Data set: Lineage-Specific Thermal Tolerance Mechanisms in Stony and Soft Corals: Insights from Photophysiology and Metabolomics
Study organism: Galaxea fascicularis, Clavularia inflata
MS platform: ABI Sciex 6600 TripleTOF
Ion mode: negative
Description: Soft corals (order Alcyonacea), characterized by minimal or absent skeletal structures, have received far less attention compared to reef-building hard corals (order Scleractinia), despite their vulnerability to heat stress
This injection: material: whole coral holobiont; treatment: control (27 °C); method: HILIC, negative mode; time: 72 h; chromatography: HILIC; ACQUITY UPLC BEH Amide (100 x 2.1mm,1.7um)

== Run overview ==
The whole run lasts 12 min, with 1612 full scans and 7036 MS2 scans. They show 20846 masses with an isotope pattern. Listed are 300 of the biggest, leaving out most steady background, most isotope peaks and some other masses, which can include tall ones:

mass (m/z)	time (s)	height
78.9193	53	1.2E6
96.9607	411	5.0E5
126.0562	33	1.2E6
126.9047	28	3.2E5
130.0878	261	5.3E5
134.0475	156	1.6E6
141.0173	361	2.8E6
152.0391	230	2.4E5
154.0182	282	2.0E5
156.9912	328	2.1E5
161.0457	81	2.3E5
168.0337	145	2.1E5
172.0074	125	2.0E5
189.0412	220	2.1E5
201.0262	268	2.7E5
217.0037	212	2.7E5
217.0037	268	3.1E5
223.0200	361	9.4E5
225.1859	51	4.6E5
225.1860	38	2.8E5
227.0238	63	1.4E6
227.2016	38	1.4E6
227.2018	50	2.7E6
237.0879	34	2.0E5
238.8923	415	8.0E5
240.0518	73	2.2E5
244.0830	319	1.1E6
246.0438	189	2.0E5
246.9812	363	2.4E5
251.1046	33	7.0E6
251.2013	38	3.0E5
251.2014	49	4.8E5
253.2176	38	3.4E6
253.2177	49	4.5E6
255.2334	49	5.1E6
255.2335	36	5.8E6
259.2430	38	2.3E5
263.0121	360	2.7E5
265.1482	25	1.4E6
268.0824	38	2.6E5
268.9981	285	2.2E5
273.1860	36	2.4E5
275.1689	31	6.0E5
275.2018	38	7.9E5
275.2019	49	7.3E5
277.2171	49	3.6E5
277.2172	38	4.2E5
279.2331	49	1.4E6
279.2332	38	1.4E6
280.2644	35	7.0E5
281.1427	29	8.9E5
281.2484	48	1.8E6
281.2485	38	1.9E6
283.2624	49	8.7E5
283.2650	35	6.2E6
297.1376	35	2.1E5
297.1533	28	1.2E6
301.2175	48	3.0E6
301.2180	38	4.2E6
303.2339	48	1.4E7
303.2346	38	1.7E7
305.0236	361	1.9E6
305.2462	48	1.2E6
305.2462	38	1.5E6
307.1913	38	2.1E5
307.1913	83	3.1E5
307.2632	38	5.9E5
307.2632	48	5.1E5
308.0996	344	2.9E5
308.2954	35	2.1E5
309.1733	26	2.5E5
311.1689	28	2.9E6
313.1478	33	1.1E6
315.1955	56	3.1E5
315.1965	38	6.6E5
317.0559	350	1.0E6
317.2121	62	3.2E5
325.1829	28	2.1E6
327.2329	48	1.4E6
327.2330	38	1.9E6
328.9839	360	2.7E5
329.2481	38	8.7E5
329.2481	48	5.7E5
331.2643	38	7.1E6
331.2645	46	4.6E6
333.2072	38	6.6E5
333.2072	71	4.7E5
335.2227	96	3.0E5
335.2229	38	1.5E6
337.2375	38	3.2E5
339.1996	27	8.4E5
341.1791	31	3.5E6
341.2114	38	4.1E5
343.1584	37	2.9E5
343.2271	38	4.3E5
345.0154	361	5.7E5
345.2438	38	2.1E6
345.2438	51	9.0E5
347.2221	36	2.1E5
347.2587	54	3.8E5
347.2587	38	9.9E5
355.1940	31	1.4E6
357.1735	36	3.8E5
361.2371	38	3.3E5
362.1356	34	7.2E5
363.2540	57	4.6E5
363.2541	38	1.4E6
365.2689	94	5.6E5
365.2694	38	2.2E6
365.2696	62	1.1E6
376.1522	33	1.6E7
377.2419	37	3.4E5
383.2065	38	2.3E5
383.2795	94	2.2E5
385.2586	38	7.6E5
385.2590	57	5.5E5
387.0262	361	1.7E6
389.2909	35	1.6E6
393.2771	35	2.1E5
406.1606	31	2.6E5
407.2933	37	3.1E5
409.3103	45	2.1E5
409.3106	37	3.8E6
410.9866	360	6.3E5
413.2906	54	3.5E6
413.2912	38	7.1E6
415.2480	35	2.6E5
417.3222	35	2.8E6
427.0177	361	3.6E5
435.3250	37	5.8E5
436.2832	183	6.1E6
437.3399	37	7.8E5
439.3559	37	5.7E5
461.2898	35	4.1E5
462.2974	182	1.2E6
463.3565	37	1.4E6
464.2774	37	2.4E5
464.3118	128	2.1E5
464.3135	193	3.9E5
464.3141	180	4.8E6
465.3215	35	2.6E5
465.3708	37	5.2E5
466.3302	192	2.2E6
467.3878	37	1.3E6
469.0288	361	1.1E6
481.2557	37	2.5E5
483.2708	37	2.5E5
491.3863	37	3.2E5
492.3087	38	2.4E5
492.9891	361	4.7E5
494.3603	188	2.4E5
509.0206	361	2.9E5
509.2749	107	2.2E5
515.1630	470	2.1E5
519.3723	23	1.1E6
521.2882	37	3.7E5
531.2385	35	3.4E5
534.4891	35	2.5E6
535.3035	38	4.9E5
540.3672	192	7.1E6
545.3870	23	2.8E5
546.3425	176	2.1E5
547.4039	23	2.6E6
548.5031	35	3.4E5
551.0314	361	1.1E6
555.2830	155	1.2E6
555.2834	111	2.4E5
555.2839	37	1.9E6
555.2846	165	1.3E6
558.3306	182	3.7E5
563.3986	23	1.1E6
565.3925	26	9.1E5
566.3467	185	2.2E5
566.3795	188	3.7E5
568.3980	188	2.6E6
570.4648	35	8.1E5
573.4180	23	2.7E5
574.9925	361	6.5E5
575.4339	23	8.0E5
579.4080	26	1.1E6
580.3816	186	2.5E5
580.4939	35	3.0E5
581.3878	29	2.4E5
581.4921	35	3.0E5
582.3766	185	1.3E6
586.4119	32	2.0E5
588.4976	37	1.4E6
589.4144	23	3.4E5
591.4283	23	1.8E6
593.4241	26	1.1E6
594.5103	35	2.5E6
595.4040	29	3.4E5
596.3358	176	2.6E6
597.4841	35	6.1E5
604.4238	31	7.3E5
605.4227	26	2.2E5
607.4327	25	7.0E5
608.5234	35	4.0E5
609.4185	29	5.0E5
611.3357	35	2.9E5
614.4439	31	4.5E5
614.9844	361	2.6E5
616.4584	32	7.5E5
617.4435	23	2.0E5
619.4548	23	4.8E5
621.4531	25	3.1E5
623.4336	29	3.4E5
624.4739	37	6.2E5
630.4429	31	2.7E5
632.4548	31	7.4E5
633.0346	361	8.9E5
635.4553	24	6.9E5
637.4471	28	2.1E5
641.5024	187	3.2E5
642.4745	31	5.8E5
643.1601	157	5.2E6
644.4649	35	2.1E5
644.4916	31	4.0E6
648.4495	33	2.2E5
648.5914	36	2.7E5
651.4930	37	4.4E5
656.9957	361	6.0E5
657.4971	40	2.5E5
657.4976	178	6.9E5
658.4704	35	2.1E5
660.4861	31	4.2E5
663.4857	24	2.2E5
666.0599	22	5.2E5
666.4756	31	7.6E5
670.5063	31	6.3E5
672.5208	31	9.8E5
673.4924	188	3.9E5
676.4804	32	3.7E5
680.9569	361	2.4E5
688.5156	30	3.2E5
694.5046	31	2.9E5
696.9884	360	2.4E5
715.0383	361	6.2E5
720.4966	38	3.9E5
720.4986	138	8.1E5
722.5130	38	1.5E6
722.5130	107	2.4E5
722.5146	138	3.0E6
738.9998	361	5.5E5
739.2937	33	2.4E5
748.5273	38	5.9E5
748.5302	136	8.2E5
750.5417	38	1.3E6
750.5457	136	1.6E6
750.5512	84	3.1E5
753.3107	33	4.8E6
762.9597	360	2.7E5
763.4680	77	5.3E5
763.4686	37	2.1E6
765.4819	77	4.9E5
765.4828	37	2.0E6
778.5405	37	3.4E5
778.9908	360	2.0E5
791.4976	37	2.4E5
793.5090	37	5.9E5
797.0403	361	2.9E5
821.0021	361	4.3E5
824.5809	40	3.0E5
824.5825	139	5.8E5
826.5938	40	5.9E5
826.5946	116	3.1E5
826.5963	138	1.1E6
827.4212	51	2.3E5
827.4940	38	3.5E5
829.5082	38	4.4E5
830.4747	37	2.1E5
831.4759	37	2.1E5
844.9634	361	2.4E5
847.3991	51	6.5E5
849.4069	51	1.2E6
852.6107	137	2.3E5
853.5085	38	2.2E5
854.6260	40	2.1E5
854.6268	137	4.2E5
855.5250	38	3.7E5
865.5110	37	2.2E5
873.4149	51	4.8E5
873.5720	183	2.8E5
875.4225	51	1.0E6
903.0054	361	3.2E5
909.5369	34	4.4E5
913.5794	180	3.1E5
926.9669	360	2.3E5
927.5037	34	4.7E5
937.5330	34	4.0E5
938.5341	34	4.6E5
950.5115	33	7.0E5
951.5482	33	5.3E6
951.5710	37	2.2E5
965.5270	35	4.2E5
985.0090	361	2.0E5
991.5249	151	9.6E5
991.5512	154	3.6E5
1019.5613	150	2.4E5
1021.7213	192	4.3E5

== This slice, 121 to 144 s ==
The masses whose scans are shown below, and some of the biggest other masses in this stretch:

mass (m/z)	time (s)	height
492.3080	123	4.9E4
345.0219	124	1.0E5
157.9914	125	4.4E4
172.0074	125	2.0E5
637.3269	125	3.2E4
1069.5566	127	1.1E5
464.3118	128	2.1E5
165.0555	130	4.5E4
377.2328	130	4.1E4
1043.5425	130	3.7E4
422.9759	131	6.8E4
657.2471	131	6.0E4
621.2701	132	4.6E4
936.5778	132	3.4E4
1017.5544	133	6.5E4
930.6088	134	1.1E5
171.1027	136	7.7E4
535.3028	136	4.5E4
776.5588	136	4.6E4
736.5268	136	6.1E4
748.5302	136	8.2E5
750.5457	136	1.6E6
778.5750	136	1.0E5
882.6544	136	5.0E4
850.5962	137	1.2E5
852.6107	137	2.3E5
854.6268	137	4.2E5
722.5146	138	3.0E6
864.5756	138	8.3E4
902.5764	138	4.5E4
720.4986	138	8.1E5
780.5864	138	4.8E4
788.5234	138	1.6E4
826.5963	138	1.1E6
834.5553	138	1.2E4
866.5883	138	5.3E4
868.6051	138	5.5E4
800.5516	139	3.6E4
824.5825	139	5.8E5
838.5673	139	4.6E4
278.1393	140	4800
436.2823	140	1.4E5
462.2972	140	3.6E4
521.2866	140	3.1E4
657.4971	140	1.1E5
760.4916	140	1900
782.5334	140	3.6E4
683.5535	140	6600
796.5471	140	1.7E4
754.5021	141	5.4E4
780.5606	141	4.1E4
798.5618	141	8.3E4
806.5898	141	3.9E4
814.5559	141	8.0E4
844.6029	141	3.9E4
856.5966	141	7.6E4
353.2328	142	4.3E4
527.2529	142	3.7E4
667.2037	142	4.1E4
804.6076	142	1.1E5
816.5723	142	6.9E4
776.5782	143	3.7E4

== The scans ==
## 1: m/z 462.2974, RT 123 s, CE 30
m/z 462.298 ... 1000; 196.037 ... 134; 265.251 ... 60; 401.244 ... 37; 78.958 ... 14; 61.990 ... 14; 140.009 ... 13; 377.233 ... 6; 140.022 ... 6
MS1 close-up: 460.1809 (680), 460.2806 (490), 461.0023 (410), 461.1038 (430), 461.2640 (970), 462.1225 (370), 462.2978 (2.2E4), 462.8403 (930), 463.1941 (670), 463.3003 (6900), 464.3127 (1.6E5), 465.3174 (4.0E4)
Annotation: Candidate ion formulas, none certain: C25H40N3O5-, score 0.54.

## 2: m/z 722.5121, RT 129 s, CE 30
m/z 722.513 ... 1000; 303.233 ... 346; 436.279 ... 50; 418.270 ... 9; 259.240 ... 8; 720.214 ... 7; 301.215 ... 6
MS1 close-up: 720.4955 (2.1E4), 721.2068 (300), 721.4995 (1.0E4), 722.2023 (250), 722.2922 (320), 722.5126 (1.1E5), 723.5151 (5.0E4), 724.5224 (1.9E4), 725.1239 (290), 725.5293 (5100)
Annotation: C41H73NO7P-; most likely C41H74NO7P as [M-H]-. No structure assigned. Likely class: Glycerophospholipids.

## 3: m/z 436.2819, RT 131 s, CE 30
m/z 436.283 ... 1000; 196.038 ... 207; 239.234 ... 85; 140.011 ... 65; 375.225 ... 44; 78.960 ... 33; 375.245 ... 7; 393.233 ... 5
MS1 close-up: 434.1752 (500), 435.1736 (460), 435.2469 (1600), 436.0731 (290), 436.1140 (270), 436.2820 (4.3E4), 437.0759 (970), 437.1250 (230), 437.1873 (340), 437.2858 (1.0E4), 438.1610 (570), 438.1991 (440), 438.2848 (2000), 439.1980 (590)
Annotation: Ion formula probably C21H43NO6P-. This scan alone may not settle the call.

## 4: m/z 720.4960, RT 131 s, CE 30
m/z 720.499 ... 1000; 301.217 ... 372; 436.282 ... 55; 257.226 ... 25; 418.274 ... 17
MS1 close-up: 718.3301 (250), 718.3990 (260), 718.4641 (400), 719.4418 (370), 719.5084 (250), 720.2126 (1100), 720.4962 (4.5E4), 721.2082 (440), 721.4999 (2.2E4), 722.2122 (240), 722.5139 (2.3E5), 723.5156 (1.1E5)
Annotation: Peaks explained: 436.282 C21H43NO6P-, 301.217 C20H29O2-, 257.226 C19H29-. Tentatively the lipid PE O-36:6 (C41H72NO7P, [M-H]-).

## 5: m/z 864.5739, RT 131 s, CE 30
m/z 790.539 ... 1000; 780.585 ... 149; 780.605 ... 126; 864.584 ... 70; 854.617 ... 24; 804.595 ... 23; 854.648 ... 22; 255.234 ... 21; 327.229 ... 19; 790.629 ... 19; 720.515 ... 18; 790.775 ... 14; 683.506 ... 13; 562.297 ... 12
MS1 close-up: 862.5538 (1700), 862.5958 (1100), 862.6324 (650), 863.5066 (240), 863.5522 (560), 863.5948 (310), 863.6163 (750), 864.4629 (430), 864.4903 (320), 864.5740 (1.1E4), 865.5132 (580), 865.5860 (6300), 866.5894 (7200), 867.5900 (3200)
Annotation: Probably PC 38:6, C46H80NO8P, as [M+CH3COO]-. This scan alone may not settle the call.

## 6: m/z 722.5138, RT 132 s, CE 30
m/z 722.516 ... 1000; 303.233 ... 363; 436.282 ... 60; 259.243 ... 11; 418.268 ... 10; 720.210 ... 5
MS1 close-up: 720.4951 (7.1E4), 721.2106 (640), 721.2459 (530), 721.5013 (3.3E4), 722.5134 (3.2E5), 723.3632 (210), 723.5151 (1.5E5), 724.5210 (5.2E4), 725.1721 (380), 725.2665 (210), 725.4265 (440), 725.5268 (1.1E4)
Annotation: Assigned ions: 436.282 C21H43NO6P-, 303.233 C20H31O2-. C41H73NO7P-; most likely C41H74NO7P as [M-H]-. No structure assigned. Likely class: Glycerophospholipids.

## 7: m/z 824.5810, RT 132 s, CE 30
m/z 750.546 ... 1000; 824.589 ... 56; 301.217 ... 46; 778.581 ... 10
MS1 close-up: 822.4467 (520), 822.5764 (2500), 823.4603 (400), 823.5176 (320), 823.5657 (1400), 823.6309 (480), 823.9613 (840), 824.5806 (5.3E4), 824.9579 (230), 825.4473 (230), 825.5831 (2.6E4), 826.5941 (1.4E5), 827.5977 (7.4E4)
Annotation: Assigned ions: 750.546 C43H77NO7P-, 301.217 C20H29O2-. Composition C46H83NO9P-; not identified further. Likely class: Glycerophospholipids.

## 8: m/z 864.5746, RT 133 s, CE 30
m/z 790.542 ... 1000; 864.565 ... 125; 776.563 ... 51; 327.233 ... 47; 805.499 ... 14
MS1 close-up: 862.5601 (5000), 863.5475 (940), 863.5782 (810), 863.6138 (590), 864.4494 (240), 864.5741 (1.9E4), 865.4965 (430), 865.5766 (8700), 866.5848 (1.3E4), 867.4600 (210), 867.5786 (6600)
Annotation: Peaks explained: 790.542 C45H77NO8P-, 776.563 C45H79NO7P-, 327.233 C22H31O2-. Composition C48H83NO10P-; not identified further. Likely class: Glycerophospholipids.

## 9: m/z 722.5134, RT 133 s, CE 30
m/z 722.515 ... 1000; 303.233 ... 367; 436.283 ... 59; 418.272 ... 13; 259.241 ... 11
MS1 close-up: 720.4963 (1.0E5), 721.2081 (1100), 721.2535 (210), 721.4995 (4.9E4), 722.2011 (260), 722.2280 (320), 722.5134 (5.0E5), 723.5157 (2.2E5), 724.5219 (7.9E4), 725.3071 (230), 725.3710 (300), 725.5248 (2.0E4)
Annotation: Assigned ions: 436.283 C21H43NO6P-, 303.233 C20H31O2-. C41H73NO7P-; most likely C41H74NO7P as [M-H]-. No structure assigned. Likely class: Glycerophospholipids.

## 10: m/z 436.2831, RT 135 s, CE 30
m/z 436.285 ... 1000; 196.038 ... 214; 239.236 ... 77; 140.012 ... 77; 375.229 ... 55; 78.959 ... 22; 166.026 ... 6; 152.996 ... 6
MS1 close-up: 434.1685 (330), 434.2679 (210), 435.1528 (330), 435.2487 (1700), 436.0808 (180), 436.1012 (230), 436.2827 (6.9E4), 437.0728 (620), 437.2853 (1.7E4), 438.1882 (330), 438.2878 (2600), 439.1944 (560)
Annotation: Fragment formulas: 375.229 C19H36O5P-, 196.038 C5H11NO5P-, 140.012 C2H7NO4P-, 78.959 O3P-. Composition C21H43NO6P-; not identified further. Likely class: Glycerophospholipids.

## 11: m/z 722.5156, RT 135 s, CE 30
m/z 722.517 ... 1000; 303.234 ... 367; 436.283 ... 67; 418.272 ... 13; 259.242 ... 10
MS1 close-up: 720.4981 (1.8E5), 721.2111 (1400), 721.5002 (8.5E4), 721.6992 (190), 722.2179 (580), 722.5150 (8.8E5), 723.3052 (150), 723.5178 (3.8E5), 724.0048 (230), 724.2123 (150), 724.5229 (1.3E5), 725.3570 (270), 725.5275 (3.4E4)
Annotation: C41H73NO7P-; most likely C41H74NO7P as [M-H]-. No structure assigned. Likely class: Glycerophospholipids.

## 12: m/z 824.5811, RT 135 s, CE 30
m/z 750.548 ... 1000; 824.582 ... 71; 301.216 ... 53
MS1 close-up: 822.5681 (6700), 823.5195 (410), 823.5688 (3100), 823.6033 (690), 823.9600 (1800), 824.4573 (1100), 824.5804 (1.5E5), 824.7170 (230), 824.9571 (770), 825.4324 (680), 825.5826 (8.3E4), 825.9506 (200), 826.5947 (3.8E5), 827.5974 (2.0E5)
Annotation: Composition C46H83NO9P-; not identified further. Likely class: Glycerophospholipids.

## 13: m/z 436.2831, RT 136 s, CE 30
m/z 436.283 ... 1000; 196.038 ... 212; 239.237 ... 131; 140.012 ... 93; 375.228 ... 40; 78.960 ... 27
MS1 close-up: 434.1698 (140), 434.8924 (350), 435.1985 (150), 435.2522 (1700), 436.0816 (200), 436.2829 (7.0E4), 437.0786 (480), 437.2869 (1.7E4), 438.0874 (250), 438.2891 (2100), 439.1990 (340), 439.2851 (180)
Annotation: Assigned product ions: 239.237 C16H31O-, 196.038 C5H11NO5P-, 140.012 C2H7NO4P-. Composition C21H43NO6P-; not identified further. Likely class: Glycerophospholipids.

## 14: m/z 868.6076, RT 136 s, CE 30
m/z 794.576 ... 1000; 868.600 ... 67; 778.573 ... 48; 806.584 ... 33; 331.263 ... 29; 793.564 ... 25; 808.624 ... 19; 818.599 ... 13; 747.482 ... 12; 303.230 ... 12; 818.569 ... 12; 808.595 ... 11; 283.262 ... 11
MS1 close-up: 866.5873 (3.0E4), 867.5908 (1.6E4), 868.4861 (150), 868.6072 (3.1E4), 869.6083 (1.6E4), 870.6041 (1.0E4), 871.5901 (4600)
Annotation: Ion formula probably C48H87NO10P-.

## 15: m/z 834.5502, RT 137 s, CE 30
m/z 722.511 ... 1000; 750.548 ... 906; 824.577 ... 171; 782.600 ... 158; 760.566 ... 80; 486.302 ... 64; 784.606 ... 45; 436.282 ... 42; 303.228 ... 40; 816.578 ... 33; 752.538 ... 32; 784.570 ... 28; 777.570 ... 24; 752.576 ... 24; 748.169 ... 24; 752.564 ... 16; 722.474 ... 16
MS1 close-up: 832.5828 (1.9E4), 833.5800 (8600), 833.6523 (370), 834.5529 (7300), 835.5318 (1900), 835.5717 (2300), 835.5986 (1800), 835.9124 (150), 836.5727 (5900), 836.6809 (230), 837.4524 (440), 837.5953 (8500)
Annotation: Fragment formulas: 722.511 C41H73NO7P-, 486.302 C25H45NO6P-. Ion formula probably C43H81NO12P-.

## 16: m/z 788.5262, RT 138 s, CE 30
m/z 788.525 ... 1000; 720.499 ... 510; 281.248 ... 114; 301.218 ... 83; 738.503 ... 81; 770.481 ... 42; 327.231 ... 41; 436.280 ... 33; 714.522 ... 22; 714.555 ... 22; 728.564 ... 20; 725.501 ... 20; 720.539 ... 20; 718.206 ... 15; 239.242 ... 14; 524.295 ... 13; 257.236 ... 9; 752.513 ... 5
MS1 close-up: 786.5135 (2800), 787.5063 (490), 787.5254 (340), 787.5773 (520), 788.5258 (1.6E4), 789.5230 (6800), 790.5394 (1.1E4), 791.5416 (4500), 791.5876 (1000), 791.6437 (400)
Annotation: Lipid PE 40:7 (C45H76NO8P, [M-H]-); chains and positions are not fixed. This scan alone may not settle the call.

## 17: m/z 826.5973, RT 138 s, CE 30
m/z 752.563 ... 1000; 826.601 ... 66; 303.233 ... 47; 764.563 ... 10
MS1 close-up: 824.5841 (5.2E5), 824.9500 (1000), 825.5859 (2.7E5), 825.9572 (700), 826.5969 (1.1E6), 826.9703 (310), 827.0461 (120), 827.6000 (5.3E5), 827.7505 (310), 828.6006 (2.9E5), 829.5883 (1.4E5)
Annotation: Lipid PC O-36:4 (C44H82NO7P, [M+CH3COO]-); chains and positions are not fixed.

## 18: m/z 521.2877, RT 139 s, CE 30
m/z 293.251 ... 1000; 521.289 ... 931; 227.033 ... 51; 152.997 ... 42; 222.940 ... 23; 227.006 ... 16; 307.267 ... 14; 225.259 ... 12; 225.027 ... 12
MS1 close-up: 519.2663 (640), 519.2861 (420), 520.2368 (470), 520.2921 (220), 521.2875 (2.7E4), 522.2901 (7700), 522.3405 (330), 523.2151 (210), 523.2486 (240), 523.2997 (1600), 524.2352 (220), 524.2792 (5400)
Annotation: Assigned ions: 227.033 C6H12O7P-, 152.997 C3H6O5P-. Lipid: LPG 19:2 (C25H47O9P, [M-H]-). Double-bond position and branching are not determined.

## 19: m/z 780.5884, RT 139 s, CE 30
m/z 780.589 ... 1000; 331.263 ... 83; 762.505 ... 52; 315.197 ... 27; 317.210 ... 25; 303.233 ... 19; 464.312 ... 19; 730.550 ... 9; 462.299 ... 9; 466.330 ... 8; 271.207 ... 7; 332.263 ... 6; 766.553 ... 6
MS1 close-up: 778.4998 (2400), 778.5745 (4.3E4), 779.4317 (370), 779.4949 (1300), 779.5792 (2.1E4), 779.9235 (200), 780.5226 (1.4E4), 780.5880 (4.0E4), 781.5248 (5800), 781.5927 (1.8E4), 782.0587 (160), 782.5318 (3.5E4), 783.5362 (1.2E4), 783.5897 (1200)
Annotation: Peaks explained: 331.263 C22H35O2-, 315.197 C20H27O3-. Tentatively the lipid PE O-40:4 (C45H84NO7P, [M-H]-).

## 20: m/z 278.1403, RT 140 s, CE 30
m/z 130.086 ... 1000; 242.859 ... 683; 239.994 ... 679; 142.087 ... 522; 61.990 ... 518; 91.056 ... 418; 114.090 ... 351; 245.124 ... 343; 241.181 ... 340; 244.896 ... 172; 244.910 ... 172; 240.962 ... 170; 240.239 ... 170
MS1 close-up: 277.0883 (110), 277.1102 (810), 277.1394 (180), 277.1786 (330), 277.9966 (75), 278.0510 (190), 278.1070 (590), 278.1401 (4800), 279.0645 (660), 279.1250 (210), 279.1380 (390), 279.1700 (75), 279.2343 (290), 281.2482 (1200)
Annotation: Fragments: 142.087 C7H12NO2-, 91.056 C7H7-. Ion formula probably C15H20NO4-. Much of the strong signal is not assigned to this ion.

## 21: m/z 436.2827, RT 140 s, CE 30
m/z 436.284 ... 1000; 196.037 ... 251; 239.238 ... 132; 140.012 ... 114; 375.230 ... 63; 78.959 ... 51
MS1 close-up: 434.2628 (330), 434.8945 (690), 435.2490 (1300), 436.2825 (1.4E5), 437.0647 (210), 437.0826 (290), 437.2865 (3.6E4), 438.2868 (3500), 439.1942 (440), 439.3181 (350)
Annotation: Composition C21H43NO6P-; not identified further. Likely class: Glycerophospholipids.

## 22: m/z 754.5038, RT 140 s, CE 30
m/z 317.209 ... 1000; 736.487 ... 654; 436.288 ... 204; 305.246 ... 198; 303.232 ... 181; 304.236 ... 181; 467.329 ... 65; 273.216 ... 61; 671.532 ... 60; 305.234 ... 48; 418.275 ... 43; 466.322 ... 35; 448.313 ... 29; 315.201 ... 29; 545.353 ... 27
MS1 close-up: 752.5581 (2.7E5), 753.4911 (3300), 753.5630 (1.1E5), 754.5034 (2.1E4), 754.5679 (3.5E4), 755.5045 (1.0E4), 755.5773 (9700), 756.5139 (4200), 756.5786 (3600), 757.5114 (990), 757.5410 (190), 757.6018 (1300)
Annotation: Ion formula probably C41H73NO9P-. This scan alone may not settle the call. The spectrum may be mixed.

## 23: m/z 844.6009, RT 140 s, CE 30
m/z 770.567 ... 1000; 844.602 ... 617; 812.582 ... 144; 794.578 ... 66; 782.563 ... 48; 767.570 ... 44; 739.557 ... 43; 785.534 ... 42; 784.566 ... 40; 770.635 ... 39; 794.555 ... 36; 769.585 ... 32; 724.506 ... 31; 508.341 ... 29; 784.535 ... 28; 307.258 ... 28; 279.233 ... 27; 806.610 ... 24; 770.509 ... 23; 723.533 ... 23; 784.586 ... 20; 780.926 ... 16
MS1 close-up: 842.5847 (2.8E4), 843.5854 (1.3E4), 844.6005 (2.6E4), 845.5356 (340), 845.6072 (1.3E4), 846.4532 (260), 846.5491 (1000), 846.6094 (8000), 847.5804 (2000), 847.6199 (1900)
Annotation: Assigned product ions: 812.582 C45H83NO9P-, 785.534 C43H78O10P-, 770.567 C43H81NO8P-. Probably PC 36:2, C44H84NO8P, as [M+CH3COO]-.

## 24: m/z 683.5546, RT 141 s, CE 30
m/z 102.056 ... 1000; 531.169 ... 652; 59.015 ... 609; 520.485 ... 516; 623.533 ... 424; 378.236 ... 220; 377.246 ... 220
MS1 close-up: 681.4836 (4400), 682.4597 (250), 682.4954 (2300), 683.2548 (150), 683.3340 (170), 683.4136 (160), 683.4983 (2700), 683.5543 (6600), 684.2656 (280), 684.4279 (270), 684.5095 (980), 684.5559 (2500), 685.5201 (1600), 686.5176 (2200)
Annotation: Precursor loses C2H4O2 to 623.533. Small ions: 102.056 C4H8NO2-, 59.015 C2H3O2-.

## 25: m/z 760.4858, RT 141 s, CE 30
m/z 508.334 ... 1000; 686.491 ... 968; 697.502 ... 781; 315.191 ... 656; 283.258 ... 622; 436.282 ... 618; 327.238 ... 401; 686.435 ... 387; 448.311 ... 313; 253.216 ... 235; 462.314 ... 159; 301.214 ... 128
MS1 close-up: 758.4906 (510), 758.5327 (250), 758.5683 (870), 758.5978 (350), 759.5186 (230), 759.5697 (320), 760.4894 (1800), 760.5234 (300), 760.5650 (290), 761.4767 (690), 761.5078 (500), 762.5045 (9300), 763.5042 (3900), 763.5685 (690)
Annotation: Ion formula probably C41H72NNaO8P-. This ion alone may not settle the call.

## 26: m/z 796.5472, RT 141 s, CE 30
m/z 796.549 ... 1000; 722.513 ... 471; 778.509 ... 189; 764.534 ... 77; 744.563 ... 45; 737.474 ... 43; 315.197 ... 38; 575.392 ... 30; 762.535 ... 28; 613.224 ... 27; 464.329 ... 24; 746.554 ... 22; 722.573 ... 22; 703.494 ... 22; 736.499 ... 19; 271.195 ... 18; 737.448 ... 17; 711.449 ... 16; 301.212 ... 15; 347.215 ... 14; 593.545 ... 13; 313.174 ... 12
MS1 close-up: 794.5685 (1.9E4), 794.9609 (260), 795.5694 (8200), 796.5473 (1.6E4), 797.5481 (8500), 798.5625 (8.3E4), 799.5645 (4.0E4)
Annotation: Ion formula probably C44H79NO9P-. This ion alone may not settle the call.

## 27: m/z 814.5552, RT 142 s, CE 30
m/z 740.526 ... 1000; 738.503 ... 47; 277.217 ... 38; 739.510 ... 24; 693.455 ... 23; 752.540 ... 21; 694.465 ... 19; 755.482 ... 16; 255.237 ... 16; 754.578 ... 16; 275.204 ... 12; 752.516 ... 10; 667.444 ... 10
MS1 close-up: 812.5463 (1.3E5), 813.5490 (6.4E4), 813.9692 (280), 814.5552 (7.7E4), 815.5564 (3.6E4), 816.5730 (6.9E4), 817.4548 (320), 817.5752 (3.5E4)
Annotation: Ion formula probably C44H81NO10P-. Likely class: Glycerophospholipids.

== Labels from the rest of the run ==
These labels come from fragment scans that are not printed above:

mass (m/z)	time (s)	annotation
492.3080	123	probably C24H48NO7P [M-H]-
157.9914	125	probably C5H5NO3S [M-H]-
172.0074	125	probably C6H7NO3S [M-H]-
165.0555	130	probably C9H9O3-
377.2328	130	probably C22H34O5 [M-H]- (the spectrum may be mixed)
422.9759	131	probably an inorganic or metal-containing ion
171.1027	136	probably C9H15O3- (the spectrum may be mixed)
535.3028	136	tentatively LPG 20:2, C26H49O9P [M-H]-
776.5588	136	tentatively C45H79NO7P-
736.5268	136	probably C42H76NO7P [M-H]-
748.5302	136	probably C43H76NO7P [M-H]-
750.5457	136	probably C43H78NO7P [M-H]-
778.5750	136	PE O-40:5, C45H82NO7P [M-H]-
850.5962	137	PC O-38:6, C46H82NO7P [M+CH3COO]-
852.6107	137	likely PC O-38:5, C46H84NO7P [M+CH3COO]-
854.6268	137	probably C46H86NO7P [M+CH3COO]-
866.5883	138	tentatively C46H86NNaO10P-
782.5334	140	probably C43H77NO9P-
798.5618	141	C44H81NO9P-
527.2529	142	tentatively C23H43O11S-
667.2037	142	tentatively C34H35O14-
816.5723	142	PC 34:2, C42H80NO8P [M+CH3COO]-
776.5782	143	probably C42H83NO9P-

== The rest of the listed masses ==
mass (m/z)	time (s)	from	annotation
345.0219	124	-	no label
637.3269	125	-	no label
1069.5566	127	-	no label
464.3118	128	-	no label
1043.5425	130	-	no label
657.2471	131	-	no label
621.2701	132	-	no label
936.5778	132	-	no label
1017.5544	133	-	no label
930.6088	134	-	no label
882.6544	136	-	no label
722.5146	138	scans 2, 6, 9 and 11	probably C41H74NO7P [M-H]-
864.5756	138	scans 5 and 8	likely PC 38:6, C46H80NO8P [M+CH3COO]-
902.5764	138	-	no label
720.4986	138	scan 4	tentatively PE O-36:6, C41H72NO7P [M-H]-
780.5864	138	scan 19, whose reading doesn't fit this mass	no label
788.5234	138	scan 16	likely PE 40:7, C45H76NO8P [M-H]-
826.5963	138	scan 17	PC O-36:4, C44H82NO7P [M+CH3COO]-
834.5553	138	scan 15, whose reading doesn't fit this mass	no label
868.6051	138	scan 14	tentatively C48H87NO10P-
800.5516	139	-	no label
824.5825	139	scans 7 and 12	C46H83NO9P-
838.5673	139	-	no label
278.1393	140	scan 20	tentatively C15H20NO4- (the spectrum may be mixed)
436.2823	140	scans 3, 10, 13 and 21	tentatively C21H43NO6P-
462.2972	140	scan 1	no label
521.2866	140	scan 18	LPG 19:2, C25H47O9P [M-H]-
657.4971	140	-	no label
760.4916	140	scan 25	tentatively C41H72NNaO8P-
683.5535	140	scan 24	no label
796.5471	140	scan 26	tentatively C44H79NO9P-
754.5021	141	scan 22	tentatively C41H73NO9P- (the spectrum may be mixed)
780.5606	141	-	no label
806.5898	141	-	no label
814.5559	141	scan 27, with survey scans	probably an isotope peak of 812.5472, and not the ion that its scan alone suggests
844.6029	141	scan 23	likely PC 36:2, C44H84NO8P [M+CH3COO]-
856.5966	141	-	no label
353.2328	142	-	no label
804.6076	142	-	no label